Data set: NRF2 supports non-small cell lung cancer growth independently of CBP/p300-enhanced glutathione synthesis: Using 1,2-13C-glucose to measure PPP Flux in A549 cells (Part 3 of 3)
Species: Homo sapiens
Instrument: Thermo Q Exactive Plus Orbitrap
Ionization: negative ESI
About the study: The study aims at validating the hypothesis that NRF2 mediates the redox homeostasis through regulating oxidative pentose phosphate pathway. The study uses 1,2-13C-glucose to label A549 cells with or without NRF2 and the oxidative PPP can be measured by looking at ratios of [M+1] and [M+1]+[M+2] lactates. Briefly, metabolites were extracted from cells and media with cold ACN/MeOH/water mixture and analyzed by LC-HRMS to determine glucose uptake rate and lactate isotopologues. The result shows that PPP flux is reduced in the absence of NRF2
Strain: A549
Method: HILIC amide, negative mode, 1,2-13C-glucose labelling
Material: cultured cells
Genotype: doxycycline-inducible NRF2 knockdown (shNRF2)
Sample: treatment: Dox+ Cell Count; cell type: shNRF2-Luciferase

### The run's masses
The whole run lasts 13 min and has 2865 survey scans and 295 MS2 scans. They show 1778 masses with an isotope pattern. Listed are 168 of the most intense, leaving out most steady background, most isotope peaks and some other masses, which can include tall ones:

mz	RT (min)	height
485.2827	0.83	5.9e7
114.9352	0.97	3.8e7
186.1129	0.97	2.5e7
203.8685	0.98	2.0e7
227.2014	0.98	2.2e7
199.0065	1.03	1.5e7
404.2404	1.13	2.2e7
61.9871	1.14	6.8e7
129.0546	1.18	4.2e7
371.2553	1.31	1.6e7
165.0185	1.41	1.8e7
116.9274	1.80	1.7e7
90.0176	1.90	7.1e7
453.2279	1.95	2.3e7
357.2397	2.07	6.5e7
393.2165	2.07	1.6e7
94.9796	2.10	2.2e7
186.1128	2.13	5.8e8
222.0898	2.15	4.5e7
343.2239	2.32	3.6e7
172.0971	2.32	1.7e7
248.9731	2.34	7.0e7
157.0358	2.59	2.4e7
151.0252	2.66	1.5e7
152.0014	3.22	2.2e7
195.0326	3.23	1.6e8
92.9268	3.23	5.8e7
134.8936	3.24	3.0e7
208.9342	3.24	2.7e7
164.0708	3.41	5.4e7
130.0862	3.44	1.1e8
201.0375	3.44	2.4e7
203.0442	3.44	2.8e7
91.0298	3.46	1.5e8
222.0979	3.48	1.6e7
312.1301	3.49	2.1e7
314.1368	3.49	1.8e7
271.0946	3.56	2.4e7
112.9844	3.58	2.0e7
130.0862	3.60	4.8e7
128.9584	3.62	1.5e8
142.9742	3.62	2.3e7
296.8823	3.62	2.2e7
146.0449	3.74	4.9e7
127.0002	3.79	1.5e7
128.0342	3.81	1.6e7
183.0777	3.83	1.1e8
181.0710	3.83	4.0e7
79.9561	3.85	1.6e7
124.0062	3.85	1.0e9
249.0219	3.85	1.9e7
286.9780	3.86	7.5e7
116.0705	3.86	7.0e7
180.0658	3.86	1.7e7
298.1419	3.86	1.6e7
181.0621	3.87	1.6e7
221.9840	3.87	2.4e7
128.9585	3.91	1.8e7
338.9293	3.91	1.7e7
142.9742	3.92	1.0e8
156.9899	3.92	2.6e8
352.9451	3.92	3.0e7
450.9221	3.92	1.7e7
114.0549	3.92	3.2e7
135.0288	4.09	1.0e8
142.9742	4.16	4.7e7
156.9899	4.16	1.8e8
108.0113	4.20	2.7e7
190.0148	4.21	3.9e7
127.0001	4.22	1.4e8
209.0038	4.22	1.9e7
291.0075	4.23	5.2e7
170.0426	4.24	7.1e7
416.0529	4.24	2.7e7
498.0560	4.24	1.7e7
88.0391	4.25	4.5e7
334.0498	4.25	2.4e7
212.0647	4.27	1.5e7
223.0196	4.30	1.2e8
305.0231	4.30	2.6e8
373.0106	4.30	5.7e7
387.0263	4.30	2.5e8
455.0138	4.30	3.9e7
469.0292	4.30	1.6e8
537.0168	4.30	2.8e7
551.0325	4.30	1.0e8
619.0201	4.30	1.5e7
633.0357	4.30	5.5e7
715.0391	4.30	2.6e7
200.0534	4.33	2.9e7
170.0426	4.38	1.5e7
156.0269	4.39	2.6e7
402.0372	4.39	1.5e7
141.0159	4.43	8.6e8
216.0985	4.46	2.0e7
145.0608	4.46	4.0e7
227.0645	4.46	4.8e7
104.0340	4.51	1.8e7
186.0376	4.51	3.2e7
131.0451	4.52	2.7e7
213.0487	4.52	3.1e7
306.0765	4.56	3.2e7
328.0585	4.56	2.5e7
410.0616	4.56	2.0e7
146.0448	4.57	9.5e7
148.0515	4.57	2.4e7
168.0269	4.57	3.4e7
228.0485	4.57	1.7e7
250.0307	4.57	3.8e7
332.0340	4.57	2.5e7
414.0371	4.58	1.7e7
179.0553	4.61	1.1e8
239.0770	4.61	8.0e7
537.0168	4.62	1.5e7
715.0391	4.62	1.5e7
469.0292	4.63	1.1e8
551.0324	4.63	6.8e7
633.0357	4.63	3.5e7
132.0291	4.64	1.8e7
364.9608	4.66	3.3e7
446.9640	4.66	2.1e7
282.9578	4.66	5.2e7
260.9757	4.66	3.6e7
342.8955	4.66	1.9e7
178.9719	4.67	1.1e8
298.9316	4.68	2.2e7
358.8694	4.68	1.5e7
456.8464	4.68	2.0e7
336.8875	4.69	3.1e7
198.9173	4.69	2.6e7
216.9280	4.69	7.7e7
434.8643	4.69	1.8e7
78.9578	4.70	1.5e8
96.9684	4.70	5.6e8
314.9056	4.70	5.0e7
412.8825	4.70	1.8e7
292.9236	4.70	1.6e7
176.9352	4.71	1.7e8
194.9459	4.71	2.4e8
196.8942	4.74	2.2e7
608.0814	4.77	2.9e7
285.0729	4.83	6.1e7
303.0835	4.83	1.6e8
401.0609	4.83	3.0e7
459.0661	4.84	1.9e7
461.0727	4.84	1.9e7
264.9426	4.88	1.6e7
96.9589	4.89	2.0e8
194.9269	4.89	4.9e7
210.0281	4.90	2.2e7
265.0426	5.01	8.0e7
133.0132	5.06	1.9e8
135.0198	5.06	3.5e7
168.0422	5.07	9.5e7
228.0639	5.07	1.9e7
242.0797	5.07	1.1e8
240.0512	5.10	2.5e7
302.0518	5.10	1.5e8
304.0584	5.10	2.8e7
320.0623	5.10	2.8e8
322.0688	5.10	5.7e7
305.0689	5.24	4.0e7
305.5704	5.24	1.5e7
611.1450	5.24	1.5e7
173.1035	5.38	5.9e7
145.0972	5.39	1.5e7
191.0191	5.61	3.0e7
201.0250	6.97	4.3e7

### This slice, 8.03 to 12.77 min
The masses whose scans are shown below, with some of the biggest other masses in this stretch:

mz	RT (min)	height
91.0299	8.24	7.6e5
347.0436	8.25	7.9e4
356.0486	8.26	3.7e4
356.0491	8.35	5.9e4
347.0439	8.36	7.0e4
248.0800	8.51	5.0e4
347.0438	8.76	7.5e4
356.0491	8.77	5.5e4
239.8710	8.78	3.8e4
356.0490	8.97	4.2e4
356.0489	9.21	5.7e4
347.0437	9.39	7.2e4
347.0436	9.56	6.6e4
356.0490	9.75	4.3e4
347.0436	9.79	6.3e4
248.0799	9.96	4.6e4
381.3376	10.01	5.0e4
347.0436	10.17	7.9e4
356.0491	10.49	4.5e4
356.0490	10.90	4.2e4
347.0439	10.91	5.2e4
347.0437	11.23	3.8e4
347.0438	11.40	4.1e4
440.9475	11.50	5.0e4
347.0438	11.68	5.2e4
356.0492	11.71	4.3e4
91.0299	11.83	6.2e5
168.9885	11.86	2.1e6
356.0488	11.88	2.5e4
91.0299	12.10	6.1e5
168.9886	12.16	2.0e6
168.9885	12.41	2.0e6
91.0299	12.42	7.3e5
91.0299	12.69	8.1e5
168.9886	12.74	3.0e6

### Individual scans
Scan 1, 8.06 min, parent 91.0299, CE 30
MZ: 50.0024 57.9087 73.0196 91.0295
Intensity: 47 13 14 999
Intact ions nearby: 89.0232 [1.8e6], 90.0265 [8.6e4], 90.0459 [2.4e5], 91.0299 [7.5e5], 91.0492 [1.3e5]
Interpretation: C5H3N2-; most likely C5H4N2 as [M-H]-. No structure assigned. This scan alone may not settle the call. Estimated probability 0.92.
Peaks:
  50.0024 C3N- (C2H3N lost)
  91.0295 C5H3N2- precursor
Candidates for C5H4N2 [M-H]-, with the chance of each:
  Pyrrole-2-carbonitrile, N#Cc1ccc[nH]1 (0.18)
  1H-pyrrole-3-carbonitrile, N#Cc1cc[nH]c1 (0.08)
  none of these (0.74)

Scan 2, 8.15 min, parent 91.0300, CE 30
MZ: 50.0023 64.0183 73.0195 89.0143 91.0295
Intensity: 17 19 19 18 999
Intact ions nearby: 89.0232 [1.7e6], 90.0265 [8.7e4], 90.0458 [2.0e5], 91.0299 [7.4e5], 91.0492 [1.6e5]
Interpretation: Tentative composition C5H3N2-.

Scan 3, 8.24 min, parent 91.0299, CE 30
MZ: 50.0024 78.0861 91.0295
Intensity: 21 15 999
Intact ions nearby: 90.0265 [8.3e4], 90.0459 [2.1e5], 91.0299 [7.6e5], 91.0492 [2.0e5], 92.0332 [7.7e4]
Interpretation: C5H3N2-; most likely C5H4N2 as [M-H]-. No structure assigned. Estimated probability 0.87.
Peaks:
  50.0024 C3N- (C2H3N lost)
  91.0295 C5H3N2- precursor

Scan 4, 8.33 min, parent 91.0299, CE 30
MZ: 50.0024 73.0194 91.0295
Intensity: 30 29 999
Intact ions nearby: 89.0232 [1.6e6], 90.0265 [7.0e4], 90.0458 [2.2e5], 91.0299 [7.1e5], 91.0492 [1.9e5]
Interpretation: C5H3N2-; most likely C5H4N2 as [M-H]-. No structure assigned. This scan alone may not settle the call. Estimated probability 0.92.
Peaks:
  50.0024 C3N- (C2H3N lost)
  91.0295 C5H3N2- precursor
Candidates for C5H4N2 [M-H]-, with the chance of each:
  Pyrrole-2-carbonitrile, N#Cc1ccc[nH]1 (0.31)
  1H-pyrrole-3-carbonitrile, N#Cc1cc[nH]c1 (0.05)
  pent-2-enedinitrile, N#CC=CCC#N (0.03)
  none of these (0.61)

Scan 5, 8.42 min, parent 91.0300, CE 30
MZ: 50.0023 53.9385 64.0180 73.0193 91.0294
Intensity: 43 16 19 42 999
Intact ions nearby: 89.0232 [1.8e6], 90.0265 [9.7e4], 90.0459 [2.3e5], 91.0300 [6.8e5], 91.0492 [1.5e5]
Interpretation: C5H3N2-; most likely C5H4N2 as [M-H]-. No structure assigned. This scan alone may not settle the call. Estimated probability 0.92.
Peaks:
  50.0023 C3N- (C2H3N lost)
  64.0180 C4H2N- (HCN lost)
  91.0294 C5H3N2- precursor
Candidates for C5H4N2 [M-H]-, with the chance of each:
  Pyrrole-2-carbonitrile, N#Cc1ccc[nH]1 (0.31)
  1H-pyrrole-3-carbonitrile, N#Cc1cc[nH]c1 (0.05)
  pent-2-enedinitrile, N#CC=CCC#N (0.03)
  none of these (0.61)

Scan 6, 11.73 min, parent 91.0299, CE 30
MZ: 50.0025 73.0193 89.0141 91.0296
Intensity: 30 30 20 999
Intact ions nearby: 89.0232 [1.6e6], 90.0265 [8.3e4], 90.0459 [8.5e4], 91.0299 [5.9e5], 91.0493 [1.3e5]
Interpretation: Tentative composition C5H3N2-. This scan alone may not settle the call.

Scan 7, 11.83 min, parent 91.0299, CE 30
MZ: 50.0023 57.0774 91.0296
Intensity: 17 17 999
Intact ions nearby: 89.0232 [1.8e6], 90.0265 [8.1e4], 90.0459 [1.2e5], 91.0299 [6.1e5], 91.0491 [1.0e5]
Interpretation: C5H3N2-; most likely C5H4N2 as [M-H]-. No structure assigned. This scan alone may not settle the call. Estimated probability 0.92.
Peaks:
  50.0023 C3N- (C2H3N lost)
  91.0296 C5H3N2- precursor
Candidates for C5H4N2 [M-H]-, with the chance of each:
  Pyrrole-2-carbonitrile, N#Cc1ccc[nH]1 (0.31)
  1H-pyrrole-3-carbonitrile, N#Cc1cc[nH]c1 (0.05)
  pent-2-enedinitrile, N#CC=CCC#N (0.03)
  none of these (0.61)

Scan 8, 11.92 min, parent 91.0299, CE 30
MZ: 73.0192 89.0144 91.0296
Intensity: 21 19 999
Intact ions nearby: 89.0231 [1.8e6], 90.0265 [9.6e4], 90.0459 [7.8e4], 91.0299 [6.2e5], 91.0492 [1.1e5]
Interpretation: Tentative composition C5H3N2-. This scan alone may not settle the call.

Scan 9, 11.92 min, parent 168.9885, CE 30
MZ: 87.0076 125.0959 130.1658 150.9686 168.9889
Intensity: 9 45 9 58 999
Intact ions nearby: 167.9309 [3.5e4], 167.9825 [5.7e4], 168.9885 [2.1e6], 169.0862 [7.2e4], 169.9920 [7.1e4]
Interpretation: Reads as inorganic or metal-containing ion. This scan alone may not settle the call. Estimated probability 0.78.

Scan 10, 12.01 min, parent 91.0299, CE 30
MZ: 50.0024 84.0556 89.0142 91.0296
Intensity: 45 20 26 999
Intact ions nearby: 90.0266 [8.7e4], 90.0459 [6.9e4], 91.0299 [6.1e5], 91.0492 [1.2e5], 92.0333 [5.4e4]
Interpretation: Ion formula C5H3N2-; adduct and structure open. This scan alone may not settle the call.

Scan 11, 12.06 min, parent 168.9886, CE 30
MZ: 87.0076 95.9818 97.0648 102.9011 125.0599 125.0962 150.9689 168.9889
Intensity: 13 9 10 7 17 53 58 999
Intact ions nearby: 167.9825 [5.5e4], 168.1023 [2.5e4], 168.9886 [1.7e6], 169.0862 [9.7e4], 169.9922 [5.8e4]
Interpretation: Reads as inorganic or metal-containing ion. This scan alone may not settle the call. Estimated probability 0.78.

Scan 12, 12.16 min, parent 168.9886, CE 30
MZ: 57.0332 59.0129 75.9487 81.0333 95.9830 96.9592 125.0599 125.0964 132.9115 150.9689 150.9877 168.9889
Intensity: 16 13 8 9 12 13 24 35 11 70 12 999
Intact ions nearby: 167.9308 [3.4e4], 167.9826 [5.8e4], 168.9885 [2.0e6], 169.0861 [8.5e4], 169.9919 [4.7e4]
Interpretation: Reads as inorganic or metal-containing ion. This scan alone may not settle the call. Estimated probability 0.78.

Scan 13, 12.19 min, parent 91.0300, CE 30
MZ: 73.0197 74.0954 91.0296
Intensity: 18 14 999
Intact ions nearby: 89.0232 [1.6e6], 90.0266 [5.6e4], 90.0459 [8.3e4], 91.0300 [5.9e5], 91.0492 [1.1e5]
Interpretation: Tentative composition C5H3N2-. This scan alone may not settle the call.

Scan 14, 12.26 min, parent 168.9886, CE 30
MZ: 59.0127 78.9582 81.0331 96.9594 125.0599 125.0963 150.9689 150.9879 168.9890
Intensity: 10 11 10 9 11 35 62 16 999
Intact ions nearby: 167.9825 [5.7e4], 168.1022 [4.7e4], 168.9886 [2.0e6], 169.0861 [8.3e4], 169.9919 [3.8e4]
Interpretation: Reads as inorganic or metal-containing ion. This scan alone may not settle the call. Estimated probability 0.78.

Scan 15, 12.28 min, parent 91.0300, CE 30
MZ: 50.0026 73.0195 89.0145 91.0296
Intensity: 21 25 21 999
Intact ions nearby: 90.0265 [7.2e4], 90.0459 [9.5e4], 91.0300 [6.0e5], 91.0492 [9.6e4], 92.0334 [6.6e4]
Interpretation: Tentative composition C5H3N2-. This scan alone may not settle the call.

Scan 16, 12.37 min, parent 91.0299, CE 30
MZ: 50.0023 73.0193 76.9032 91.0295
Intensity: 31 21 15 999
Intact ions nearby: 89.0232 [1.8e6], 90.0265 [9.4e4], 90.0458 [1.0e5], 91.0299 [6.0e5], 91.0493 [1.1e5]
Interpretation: Ion formula C5H3N2-; adduct and structure open. This scan alone may not settle the call.

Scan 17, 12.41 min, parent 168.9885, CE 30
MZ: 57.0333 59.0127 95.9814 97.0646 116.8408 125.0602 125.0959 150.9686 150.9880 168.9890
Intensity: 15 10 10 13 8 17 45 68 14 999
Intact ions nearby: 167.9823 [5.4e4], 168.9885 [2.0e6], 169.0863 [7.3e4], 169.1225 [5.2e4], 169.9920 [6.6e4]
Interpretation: Reads as inorganic or metal-containing ion. This scan alone may not settle the call. Estimated probability 0.78.

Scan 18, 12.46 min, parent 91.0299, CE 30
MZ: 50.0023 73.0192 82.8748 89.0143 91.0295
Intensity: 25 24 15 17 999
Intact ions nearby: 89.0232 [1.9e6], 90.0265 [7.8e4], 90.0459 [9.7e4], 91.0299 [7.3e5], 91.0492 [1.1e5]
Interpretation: Ion formula C5H3N2-; adduct and structure open. This scan alone may not settle the call.

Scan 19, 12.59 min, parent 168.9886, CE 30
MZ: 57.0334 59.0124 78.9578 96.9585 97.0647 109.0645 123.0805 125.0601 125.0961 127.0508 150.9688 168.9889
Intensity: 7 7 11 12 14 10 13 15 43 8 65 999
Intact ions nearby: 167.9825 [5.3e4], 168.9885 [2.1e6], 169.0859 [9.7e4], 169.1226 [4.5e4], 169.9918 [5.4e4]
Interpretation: Reads as inorganic or metal-containing ion. This scan alone may not settle the call. Estimated probability 0.78.

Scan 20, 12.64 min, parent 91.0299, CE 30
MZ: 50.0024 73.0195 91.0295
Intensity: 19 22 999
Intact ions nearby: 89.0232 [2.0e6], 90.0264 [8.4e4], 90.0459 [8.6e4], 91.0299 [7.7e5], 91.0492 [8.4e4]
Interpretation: Ion formula C5H3N2-; adduct and structure open. This scan alone may not settle the call.

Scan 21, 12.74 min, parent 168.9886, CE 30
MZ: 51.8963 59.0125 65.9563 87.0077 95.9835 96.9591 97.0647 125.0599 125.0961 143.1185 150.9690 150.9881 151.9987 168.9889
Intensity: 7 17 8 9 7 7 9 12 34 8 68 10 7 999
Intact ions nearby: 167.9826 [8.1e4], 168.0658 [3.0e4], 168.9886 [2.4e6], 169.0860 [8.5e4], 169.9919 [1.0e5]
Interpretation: Reads as inorganic or metal-containing ion. This scan alone may not settle the call. Estimated probability 0.78.

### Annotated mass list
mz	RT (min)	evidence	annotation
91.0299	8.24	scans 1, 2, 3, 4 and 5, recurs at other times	probably C5H4N2 [M-H]- (perhaps background, or a peak's tail)
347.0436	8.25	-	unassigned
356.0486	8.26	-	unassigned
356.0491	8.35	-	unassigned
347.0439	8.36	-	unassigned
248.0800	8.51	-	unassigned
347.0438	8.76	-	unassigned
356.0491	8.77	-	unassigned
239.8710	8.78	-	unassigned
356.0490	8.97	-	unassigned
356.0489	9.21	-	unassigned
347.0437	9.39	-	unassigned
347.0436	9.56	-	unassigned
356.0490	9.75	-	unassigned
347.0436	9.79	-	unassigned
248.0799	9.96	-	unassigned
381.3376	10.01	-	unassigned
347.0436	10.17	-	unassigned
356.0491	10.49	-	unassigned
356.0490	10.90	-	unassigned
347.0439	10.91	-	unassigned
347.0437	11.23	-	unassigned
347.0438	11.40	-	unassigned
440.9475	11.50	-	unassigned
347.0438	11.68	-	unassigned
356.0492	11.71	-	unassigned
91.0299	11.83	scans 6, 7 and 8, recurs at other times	probably C5H4N2 [M-H]- (perhaps background, or a peak's tail)
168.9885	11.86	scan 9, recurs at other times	probably an inorganic or metal-containing ion (perhaps background, or a peak's tail)
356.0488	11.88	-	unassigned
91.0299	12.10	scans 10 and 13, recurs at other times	probably C5H3N2- (perhaps background, or a peak's tail)
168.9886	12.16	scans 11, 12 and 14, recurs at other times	probably an inorganic or metal-containing ion (perhaps background, or a peak's tail)
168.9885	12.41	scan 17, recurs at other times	probably an inorganic or metal-containing ion (perhaps background, or a peak's tail)
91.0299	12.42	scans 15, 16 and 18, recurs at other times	tentatively C5H3N2- (perhaps background, or a peak's tail)
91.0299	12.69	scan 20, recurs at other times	probably C5H3N2- (perhaps background, or a peak's tail)
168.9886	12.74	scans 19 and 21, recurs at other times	probably an inorganic or metal-containing ion (perhaps background, or a peak's tail)